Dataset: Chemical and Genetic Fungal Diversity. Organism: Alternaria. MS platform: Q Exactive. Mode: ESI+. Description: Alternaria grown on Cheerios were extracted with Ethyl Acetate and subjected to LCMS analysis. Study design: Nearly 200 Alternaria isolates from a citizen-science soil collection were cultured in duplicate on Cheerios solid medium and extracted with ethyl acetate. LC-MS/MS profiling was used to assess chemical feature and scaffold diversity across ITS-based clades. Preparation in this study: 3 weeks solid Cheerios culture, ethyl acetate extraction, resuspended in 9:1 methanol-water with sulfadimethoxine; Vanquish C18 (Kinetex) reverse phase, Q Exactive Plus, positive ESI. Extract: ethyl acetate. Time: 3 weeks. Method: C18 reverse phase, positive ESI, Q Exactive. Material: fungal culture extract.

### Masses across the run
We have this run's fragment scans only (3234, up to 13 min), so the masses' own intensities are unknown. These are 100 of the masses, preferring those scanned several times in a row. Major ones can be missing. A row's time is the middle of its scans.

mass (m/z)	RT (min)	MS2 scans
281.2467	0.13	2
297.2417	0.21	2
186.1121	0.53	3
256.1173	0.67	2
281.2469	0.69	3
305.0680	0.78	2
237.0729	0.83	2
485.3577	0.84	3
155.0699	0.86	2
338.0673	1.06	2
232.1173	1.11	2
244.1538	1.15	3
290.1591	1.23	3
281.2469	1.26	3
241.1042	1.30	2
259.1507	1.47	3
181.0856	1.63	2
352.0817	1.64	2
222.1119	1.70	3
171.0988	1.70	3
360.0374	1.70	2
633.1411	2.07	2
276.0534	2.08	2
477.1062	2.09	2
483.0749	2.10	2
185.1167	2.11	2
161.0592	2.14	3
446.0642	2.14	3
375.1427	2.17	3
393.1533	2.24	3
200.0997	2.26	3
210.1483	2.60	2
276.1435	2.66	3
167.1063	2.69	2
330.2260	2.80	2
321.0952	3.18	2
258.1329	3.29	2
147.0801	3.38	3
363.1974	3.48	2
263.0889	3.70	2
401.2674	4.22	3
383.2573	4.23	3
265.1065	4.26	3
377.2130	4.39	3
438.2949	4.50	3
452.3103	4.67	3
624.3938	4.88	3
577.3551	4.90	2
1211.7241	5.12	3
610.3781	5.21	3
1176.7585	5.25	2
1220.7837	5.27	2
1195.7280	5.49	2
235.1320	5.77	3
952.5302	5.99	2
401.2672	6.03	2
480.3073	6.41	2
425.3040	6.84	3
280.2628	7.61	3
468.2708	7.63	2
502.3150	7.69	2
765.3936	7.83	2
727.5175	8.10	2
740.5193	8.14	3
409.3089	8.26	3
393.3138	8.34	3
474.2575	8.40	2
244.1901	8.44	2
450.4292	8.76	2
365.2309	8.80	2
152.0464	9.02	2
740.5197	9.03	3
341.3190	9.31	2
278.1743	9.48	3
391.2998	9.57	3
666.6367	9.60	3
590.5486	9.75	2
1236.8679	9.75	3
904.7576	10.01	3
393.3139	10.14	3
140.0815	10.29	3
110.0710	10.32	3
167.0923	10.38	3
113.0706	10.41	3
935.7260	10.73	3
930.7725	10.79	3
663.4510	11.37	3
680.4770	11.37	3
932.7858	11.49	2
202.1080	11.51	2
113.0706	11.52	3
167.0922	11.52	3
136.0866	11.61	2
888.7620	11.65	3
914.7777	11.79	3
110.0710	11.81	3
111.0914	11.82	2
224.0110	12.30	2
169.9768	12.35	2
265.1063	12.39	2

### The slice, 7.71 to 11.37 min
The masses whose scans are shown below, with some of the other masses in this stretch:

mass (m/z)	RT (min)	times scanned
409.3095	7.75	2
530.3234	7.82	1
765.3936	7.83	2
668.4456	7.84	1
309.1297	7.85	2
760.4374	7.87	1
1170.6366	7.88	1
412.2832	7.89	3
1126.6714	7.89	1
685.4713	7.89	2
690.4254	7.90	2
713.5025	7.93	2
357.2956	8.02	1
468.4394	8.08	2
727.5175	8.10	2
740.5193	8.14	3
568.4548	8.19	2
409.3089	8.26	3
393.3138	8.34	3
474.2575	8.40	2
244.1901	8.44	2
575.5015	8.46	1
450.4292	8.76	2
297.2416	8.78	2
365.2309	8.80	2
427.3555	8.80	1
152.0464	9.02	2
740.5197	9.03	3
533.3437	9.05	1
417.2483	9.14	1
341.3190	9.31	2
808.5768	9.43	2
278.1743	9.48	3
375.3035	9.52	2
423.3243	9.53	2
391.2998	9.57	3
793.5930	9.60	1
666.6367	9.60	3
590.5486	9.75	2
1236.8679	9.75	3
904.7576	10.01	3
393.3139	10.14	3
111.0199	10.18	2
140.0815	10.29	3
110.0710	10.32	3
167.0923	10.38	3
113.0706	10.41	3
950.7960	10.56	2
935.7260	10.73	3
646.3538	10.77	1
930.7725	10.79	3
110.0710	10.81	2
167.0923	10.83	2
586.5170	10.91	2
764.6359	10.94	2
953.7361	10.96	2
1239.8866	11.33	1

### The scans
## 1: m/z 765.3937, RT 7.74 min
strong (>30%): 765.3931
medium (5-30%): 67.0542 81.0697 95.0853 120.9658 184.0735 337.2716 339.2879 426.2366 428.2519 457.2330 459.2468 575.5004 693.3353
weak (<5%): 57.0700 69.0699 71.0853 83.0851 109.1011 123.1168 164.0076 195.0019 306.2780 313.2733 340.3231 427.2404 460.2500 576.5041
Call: Fragments with one fitting formula: 123.1168 C9H15+, 109.1011 C8H13+, 95.0853 C7H11+, 83.0851 C6H11+, 81.0697 C6H9+, 71.0853 C5H11+, 69.0699 C5H9+, 67.0542 C5H7+, 57.0700 C4H9+. No confident formula. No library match.

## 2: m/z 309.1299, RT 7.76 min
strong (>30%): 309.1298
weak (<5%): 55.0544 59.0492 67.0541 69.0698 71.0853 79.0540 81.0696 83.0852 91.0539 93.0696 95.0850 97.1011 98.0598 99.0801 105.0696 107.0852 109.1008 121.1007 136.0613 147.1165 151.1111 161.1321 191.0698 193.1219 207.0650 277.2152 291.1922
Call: Likely formula C14H22O6 ([M+Na]+, ion C14H22NaO6+).
Fragment ions:
55.0544 = C4H7+
59.0492 = C3H7O+
67.0541 = C5H7+
69.0698 = C5H9+
71.0853 = C5H11+
79.0540 = C6H7+
81.0696 = C6H9+
83.0852 = C6H11+
91.0539 = C7H7+
93.0696 = C7H9+
95.0850 = C7H11+
97.1011 = C7H13+
99.0801 = C6H11O+
105.0696 = C8H9+
107.0852 = C8H11+
109.1008 = C8H13+
121.1007 = C9H13+
147.1165 = C11H15+
151.1111 = C10H15O+
161.1321 = C12H17+
191.0698 = C11H11O3+
193.1219 = C12H17O2+
207.0650 = C11H11O4+
309.1298 = C14H22NaO6+ precursor

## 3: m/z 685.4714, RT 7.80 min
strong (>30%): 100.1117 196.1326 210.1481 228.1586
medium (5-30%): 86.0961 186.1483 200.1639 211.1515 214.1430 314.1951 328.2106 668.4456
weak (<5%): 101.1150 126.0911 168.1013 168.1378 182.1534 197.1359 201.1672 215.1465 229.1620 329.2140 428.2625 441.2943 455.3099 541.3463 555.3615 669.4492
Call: Likely formula C35H61N3O9 ([M+NH4]+, ion C35H65N4O9+).
Fragment ions:
86.0961 = C5H12N+
100.1117 = C6H14N+
186.1483 = C10H20NO2+
196.1326 = C11H18NO2+
200.1639 = C11H22NO2+
210.1481 = C12H20NO2+
214.1430 = C11H20NO3+
228.1586 = C12H22NO3+
314.1951 = C16H28NO5+
328.2106 = C17H30NO5+
541.3463 = C28H49N2O8+
668.4456 = C35H62N3O9+
Structure candidates for C35H61N3O9 [M+NH4]+, most likely first:
Enniatin A1, CCC(C)C1C(=O)OC(C(C)C)C(=O)N(C)C(C(C)CC)C(=O)OC(C(C)C)C(=O)N(C)C(C(C)C)C(=O)OC(C(C)C)C(=O)N1C, p=0.10
CCC(C)C1C(=O)OC(C(C)C)C(=O)N(C)C(CC(C)C)C(=O)OC(C(C)C)C(=O)N(C)C(C(C)C)C(=O)OC(C(C)C)C(=O)N1C, p=0.03
other, p=0.87

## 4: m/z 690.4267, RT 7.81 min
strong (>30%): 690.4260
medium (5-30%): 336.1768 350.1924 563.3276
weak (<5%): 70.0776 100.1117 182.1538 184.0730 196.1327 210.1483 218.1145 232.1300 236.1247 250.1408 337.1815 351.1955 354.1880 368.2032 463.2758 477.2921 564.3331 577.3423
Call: Comes out with scan 3, and together they fit one molecule, C35H61N3O9, as [M+NH4]+ there and [M+Na]+ here. The ion is then C35H61N3NaO9+.
Fragment ions:
100.1117 = C6H14N+
196.1327 = C11H18NO2+
210.1483 = C12H20NO2+
218.1145 = C11H17NNaO2+
232.1300 = C12H19NNaO2+
250.1408 = C12H21NNaO3+
354.1880 = C16H29NNaO6+
368.2032 = C17H31NNaO6+
463.2758 = C23H40N2NaO6+
477.2921 = C24H42N2NaO6+
563.3276 = C28H48N2NaO8+
577.3423 = C29H50N2NaO8+
690.4260 = C35H61N3NaO9+ precursor

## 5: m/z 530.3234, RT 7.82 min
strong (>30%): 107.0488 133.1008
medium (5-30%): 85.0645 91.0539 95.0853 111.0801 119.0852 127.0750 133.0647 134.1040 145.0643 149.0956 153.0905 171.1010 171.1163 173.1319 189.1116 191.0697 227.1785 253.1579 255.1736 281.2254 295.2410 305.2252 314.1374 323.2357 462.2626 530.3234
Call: Ion formula probably C34H44NO4+. A better scan would help confirm this.
Fragment ions:
85.0645 = C5H9O+
91.0539 = C7H7+
95.0853 = C7H11+
107.0488 = C7H7O+
111.0801 = C7H11O+
119.0852 = C9H11+
127.0750 = C7H11O2+
133.0647 = C9H9O+
133.1008 = C10H13+
145.0643 = C10H9O+
149.0956 = C10H13O+
153.0905 = C9H13O2+
171.1010 = C9H15O3+
171.1163 = C13H15+
173.1319 = C13H17+
189.1116 = C9H17O4+
191.0697 = C11H11O3+
227.1785 = C17H23+
253.1579 = C18H21O+
255.1736 = C18H23O+
281.2254 = C21H29+
295.2410 = C22H31+
305.2252 = C23H29+
314.1374 = C18H20NO4+
323.2357 = C23H31O+
462.2626 = C29H36NO4+
530.3234 = C34H44NO4+ precursor

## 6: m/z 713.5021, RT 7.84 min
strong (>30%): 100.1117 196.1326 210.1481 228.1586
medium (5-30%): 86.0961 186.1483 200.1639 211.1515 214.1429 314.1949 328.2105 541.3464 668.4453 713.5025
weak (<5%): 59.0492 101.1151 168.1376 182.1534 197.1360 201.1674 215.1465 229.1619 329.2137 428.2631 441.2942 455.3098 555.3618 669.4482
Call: Neutral losses: C2H7N to 668.4453. Fragments with one fitting formula: 100.1117 C6H14N+, 86.0961 C5H12N+. No confident formula. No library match.

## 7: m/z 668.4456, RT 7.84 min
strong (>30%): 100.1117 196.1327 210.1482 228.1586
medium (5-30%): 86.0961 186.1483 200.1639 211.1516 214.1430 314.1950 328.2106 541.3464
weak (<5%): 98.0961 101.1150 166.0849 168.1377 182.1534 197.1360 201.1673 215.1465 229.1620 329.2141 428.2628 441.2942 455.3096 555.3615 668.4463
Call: Elutes with scan 3, and together they fit one molecule, C35H61N3O9, as [M+NH4]+ there and [M+H]+ here. Tentatively CCC(C)C1C(=O)OC(C(C)C)C(=O)N(C)C(CC(C)C)C(=O)OC(C(C)C)C(=O)N(C)C(C(C)C)C(=O)OC(C(C)C)C(=O)N1C or a related isomer (C35H61N3O9, [M+H]+).
Fragment ions:
86.0961 = C5H12N+
100.1117 = C6H14N+
186.1483 = C10H20NO2+
196.1327 = C11H18NO2+
200.1639 = C11H22NO2+
210.1482 = C12H20NO2+
214.1430 = C11H20NO3+
228.1586 = C12H22NO3+
314.1950 = C16H28NO5+
328.2106 = C17H30NO5+
541.3464 = C28H49N2O8+
668.4463 = C35H62N3O9+ precursor

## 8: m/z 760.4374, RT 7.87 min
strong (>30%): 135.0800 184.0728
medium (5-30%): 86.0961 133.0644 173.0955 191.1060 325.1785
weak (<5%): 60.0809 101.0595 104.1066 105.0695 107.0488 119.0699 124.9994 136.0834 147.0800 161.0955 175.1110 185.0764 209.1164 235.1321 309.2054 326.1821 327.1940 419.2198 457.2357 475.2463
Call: Fragments with one fitting formula: 135.0800 C9H11O+, 86.0961 C5H12N+. No confident formula. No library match.

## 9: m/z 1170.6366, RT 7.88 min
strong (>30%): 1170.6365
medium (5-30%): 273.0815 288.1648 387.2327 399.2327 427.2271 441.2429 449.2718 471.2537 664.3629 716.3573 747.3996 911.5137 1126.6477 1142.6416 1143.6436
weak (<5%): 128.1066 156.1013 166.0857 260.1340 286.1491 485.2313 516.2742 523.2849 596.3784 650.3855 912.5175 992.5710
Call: Neutral losses: CO to 1142.6416, CO2 to 1126.6477. Fragments with one fitting formula: 156.1013 C8H14NO2+, 128.1066 C7H14NO+. No confident formula. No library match.

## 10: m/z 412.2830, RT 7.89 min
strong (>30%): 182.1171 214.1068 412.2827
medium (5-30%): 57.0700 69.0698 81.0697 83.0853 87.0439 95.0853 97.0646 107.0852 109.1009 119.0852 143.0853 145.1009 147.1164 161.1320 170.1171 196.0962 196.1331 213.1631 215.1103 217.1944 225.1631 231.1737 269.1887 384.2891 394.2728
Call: The ion is C26H38NO3+.
Fragment ions:
57.0700 = C4H9+
69.0698 = C5H9+
81.0697 = C6H9+
83.0853 = C6H11+
87.0439 = C4H7O2+
95.0853 = C7H11+
97.0646 = C6H9O+
107.0852 = C8H11+
109.1009 = C8H13+
119.0852 = C9H11+
143.0853 = C11H11+
145.1009 = C11H13+
147.1164 = C11H15+
161.1320 = C12H17+
170.1171 = C9H16NO2+
182.1171 = C10H16NO2+
196.0962 = C10H14NO3+
196.1331 = C11H18NO2+
213.1631 = C16H21+
217.1944 = C16H25+
225.1631 = C17H21+
231.1737 = C16H23O+
269.1887 = C19H25O+
384.2891 = C25H38NO2+
394.2728 = C26H36NO2+
412.2827 = C26H38NO3+ precursor

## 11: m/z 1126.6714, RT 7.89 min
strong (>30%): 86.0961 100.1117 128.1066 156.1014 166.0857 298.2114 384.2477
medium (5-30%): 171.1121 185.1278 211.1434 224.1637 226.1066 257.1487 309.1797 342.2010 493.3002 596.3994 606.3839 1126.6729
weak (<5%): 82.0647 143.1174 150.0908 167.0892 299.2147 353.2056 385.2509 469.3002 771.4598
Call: Tentatively SDZ 90-215, CCC(C)C1C(=O)N(C)C(C(C)CC)C(=O)NCC(=O)N(C)C(C(C)C)C(=O)NC(Cc2ccc(OC)cc2)C(=O)OC(C)C(=O)N2CCCCC2C(=O)N(C)C(C(C)C)C(=O)NC(C(C)C)C(=O)N(C)C(CC(=O)O)C(=O)N1C or a related isomer (C57H91N9O14, [M+H]+).
Fragment ions:
86.0961 = C5H12N+
100.1117 = C6H14N+
128.1066 = C7H14NO+
156.1014 = C8H14NO2+
166.0857 = C9H12NO2+
171.1121 = C8H15N2O2+
185.1278 = C9H17N2O2+
211.1434 = C11H19N2O2+
224.1637 = C13H22NO2+
226.1066 = C11H16NO4+
257.1487 = C12H21N2O4+
298.2114 = C15H28N3O3+
309.1797 = C16H25N2O4+
342.2010 = C16H28N3O5+
384.2477 = C19H34N3O5+
1126.6729 = C57H92N9O14+ precursor
Structure candidates for C57H91N9O14 [M+H]+, most likely first:
SDZ 90-215, CCC(C)C1C(=O)N(C)C(C(C)CC)C(=O)NCC(=O)N(C)C(C(C)C)C(=O)NC(Cc2ccc(OC)cc2)C(=O)OC(C)C(=O)N2CCCCC2C(=O)N(C)C(C(C)C)C(=O)NC(C(C)C)C(=O)N(C)C(CC(=O)O)C(=O)N1C, p=0.39
other, p=0.61

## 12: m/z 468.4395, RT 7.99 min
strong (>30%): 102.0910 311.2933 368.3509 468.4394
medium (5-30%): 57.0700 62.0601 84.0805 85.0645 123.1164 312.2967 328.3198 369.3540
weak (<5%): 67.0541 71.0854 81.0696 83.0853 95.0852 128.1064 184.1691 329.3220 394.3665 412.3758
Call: [M+H]+ of C29H57NO3; probably CCCCCCCCCCCCCCCCCC(=O)OCCN1C(C)(C)CC(O)CC1(C)C or a near isomer. Likely class: Fatty Acyls.
Fragment ions:
57.0700 = C4H9+
62.0601 = C2H8NO+
81.0696 = C6H9+
84.0805 = C5H10N+
85.0645 = C5H9O+
102.0910 = C5H12NO+
123.1164 = C9H15+
311.2933 = C20H39O2+
328.3198 = C20H42NO2+
368.3509 = C23H46NO2+
468.4394 = C29H58NO3+ precursor

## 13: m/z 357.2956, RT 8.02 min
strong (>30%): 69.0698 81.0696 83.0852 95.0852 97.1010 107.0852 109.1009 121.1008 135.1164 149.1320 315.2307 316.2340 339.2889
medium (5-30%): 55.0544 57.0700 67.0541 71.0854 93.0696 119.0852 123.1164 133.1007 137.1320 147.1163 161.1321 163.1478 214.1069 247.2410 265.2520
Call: Fragments with one fitting formula: 149.1320 C11H17+, 147.1163 C11H15+, 137.1320 C10H17+, 135.1164 C10H15+, 133.1007 C10H13+, 123.1164 C9H15+, 121.1008 C9H13+, 119.0852 C9H11+, 109.1009 C8H13+, 107.0852 C8H11+, 97.1010 C7H13+, 95.0852 C7H11+, 93.0696 C7H9+, 83.0852 C6H11+, 81.0696 C6H9+, 71.0854 C5H11+, 69.0698 C5H9+, 67.0541 C5H7+, 57.0700 C4H9+, 55.0544 C4H7+. No confident formula. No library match.

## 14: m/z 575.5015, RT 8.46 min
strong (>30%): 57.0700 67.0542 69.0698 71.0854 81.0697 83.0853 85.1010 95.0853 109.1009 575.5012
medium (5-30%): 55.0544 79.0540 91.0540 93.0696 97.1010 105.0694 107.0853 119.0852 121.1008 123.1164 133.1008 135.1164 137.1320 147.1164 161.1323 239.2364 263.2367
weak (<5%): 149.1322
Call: Likely formula C37H68O5 ([M+H-H2O]+, ion C37H67O4+). Likely class: Glycerolipids.
Fragment ions:
55.0544 = C4H7+
57.0700 = C4H9+
67.0542 = C5H7+
69.0698 = C5H9+
71.0854 = C5H11+
79.0540 = C6H7+
81.0697 = C6H9+
83.0853 = C6H11+
85.1010 = C6H13+
91.0540 = C7H7+
93.0696 = C7H9+
95.0853 = C7H11+
97.1010 = C7H13+
105.0694 = C8H9+
107.0853 = C8H11+
109.1009 = C8H13+
119.0852 = C9H11+
121.1008 = C9H13+
123.1164 = C9H15+
133.1008 = C10H13+
135.1164 = C10H15+
137.1320 = C10H17+
147.1164 = C11H15+
149.1322 = C11H17+
161.1323 = C12H17+
239.2364 = C16H31O+
263.2367 = C18H31O+
575.5012 = C37H67O4+ precursor

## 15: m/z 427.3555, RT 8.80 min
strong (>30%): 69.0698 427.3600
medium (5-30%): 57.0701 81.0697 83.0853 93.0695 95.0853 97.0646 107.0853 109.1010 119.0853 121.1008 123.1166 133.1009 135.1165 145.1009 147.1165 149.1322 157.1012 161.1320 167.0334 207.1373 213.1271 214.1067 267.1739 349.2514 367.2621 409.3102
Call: Fragments with one fitting formula: 161.1320 C12H17+, 157.1012 C12H13+, 149.1322 C11H17+, 147.1165 C11H15+, 145.1009 C11H13+, 135.1165 C10H15+, 133.1009 C10H13+, 123.1166 C9H15+, 121.1008 C9H13+, 119.0853 C9H11+, 109.1010 C8H13+, 107.0853 C8H11+, 97.0646 C6H9O+, 95.0853 C7H11+, 93.0695 C7H9+, 83.0853 C6H11+, 81.0697 C6H9+, 69.0698 C5H9+, 57.0701 C4H9+. No confident formula. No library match.

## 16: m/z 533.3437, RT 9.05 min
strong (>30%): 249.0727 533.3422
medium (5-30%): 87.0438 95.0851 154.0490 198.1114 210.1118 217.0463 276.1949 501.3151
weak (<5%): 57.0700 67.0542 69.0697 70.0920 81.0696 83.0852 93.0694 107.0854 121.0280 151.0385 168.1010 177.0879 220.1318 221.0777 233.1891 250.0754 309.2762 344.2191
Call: Fragments with one fitting formula: 154.0490 C7H8NO3+, 95.0851 C7H11+, 87.0438 C4H7O2+, 81.0696 C6H9+, 69.0697 C5H9+. No confident formula. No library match.

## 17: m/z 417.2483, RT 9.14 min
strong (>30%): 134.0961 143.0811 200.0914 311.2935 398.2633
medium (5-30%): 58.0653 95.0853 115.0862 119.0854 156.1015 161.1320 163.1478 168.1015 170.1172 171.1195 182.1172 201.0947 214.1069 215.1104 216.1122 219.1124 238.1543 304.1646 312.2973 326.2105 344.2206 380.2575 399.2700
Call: Likely formula C22H32N4O4 ([M+H]+, ion C22H33N4O4+).
Fragment ions:
58.0653 = C3H8N+
95.0853 = C7H11+
115.0862 = C5H11N2O+
119.0854 = C9H11+
134.0961 = C9H12N+
143.0811 = C6H11N2O2+
156.1015 = C8H14NO2+
161.1320 = C12H17+
163.1478 = C12H19+
168.1015 = C9H14NO2+
170.1172 = C9H16NO2+
182.1172 = C10H16NO2+
200.0914 = C9H14NO4+
214.1069 = C10H16NO4+
216.1122 = C12H14N3O+
219.1124 = C12H15N2O2+
238.1543 = C12H20N3O2+
304.1646 = C16H22N3O3+
326.2105 = C21H28NO2+
344.2206 = C21H30NO3+
Structure candidates for C22H32N4O4 [M+H]+, most likely first:
CC(C)CC1N=C(O)C(C)N(C)C(=O)CN=C(O)C(Cc2ccccc2)N(C)C1=O, p=0.11
other, p=0.89

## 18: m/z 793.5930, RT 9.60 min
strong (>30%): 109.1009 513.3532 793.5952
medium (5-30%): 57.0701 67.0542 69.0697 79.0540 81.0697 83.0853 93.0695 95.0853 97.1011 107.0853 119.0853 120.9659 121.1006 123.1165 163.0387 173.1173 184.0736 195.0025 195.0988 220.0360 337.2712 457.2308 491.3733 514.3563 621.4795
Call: Ion formula probably C48H82NaO7+.
Fragment ions:
57.0701 = C4H9+
67.0542 = C5H7+
69.0697 = C5H9+
79.0540 = C6H7+
81.0697 = C6H9+
83.0853 = C6H11+
93.0695 = C7H9+
95.0853 = C7H11+
97.1011 = C7H13+
107.0853 = C8H11+
109.1009 = C8H13+
119.0853 = C9H11+
121.1006 = C9H13+
123.1165 = C9H15+
163.0387 = C9H7O3+
173.1173 = C9H17O3+
195.0988 = C9H16NaO3+
220.0360 = C11H8O5+•
337.2712 = C19H38NaO3+
491.3733 = C30H51O5+
513.3532 = C30H50NaO5+
793.5952 = C48H82NaO7+ precursor

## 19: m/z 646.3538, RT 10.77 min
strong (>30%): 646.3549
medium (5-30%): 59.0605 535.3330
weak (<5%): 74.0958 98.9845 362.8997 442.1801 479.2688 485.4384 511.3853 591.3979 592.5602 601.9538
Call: Fragments with one fitting formula: 74.0958 C4H12N+, 59.0605 C2H7N2+. No confident formula. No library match.

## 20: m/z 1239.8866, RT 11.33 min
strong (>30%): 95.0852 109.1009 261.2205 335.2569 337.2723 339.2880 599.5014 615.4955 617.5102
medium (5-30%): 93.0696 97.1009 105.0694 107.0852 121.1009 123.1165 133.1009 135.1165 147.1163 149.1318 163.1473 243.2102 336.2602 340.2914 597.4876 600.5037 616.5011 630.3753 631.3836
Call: Fragments with one fitting formula: 163.1473 C12H19+, 149.1318 C11H17+, 147.1163 C11H15+, 135.1165 C10H15+, 133.1009 C10H13+, 123.1165 C9H15+, 121.1009 C9H13+, 109.1009 C8H13+, 107.0852 C8H11+, 105.0694 C8H9+, 97.1009 C7H13+, 95.0852 C7H11+, 93.0696 C7H9+. No confident formula. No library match.

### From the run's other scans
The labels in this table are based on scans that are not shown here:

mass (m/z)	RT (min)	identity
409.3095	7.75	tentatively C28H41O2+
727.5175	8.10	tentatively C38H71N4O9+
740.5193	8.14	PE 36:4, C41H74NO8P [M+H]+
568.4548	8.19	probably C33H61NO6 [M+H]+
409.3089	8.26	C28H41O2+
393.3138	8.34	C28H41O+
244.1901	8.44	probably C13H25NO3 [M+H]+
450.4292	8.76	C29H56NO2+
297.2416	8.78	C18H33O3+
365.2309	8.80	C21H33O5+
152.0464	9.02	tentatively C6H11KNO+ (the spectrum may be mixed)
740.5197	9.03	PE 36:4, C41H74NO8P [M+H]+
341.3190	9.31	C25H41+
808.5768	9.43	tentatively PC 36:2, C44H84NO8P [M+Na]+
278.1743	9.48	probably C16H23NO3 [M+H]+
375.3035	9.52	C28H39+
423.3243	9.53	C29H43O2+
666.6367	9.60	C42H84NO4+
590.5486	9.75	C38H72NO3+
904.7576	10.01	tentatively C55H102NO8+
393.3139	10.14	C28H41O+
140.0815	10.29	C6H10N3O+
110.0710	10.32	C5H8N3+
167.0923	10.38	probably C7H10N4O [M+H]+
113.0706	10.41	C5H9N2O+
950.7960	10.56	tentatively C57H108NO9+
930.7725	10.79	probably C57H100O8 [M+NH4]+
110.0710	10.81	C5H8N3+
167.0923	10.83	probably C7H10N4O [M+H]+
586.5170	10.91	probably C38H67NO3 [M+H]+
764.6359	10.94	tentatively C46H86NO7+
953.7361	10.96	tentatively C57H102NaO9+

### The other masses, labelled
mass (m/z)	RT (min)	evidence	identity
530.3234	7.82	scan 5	tentatively C34H44NO4+
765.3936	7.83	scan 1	unlabelled
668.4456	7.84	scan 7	tentatively CCC(C)C1C(=O)OC(C(C)C)C(=O)N(C)C(CC(C)C)C(=O)OC(C(C)C)C(=O)N(C)C(C(C)C)C(=O)OC(C(C)C)C(=O)N1C or an isomer, C35H61N3O9 [M+H]+
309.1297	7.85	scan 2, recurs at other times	probably C14H22O6 [M+Na]+ (perhaps background, or a peak's tail)
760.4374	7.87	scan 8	unlabelled
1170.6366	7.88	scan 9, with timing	probably [M+2Na-H]+ of the molecule that gives 1126.6714 (tentatively SDZ 90-215 or an isomer)
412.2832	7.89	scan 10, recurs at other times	C26H38NO3+ (perhaps background, or a peak's tail)
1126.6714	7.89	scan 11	tentatively SDZ 90-215 or an isomer, C57H91N9O14 [M+H]+
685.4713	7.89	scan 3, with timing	probably [M+NH4]+ of the molecule that gives 668.4456 (C35H61N3O9)
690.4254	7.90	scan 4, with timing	probably [M+Na]+ of the molecule that gives 668.4456 (C35H61N3O9)
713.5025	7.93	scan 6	unlabelled
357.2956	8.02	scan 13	unlabelled
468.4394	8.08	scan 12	likely CCCCCCCCCCCCCCCCCC(=O)OCCN1C(C)(C)CC(O)CC1(C)C or an isomer, C29H57NO3 [M+H]+, usually a lab contaminant
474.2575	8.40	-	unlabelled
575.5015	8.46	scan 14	probably C37H68O5 [M+H-H2O]+
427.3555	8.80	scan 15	unlabelled
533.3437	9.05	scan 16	unlabelled
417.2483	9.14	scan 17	probably C22H32N4O4 [M+H]+
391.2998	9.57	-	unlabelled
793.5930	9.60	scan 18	tentatively C48H82NaO7+
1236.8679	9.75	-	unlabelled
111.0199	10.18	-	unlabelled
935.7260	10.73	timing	probably [M+Na]+ of the molecule that gives 930.7725 (C57H100O8)
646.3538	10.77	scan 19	unlabelled
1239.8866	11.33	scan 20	unlabelled

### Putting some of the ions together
- At 7.84 min, 3 masses probably come from one molecule, tentatively CCC(C)C1C(=O)OC(C(C)C)C(=O)N(C)C(CC(C)C)C(=O)OC(C(C)C)C(=O)N(C)C(C(C)C)C(=O)OC(C(C)C)C(=O)N1C or an isomer (C35H61N3O9): 668.4456 [M+H]+, 690.4254 [M+Na]+ and 685.4713 [M+NH4]+.
- At 7.89 min, 2 masses probably come from one molecule, tentatively SDZ 90-215 or an isomer (C57H91N9O14): 1126.6714 [M+H]+ and 1170.6366 [M+2Na-H]+.
- At 10.79 min, 2 masses probably come from one molecule, C57H100O8: 930.7725 [M+NH4]+ and 935.7260 [M+Na]+.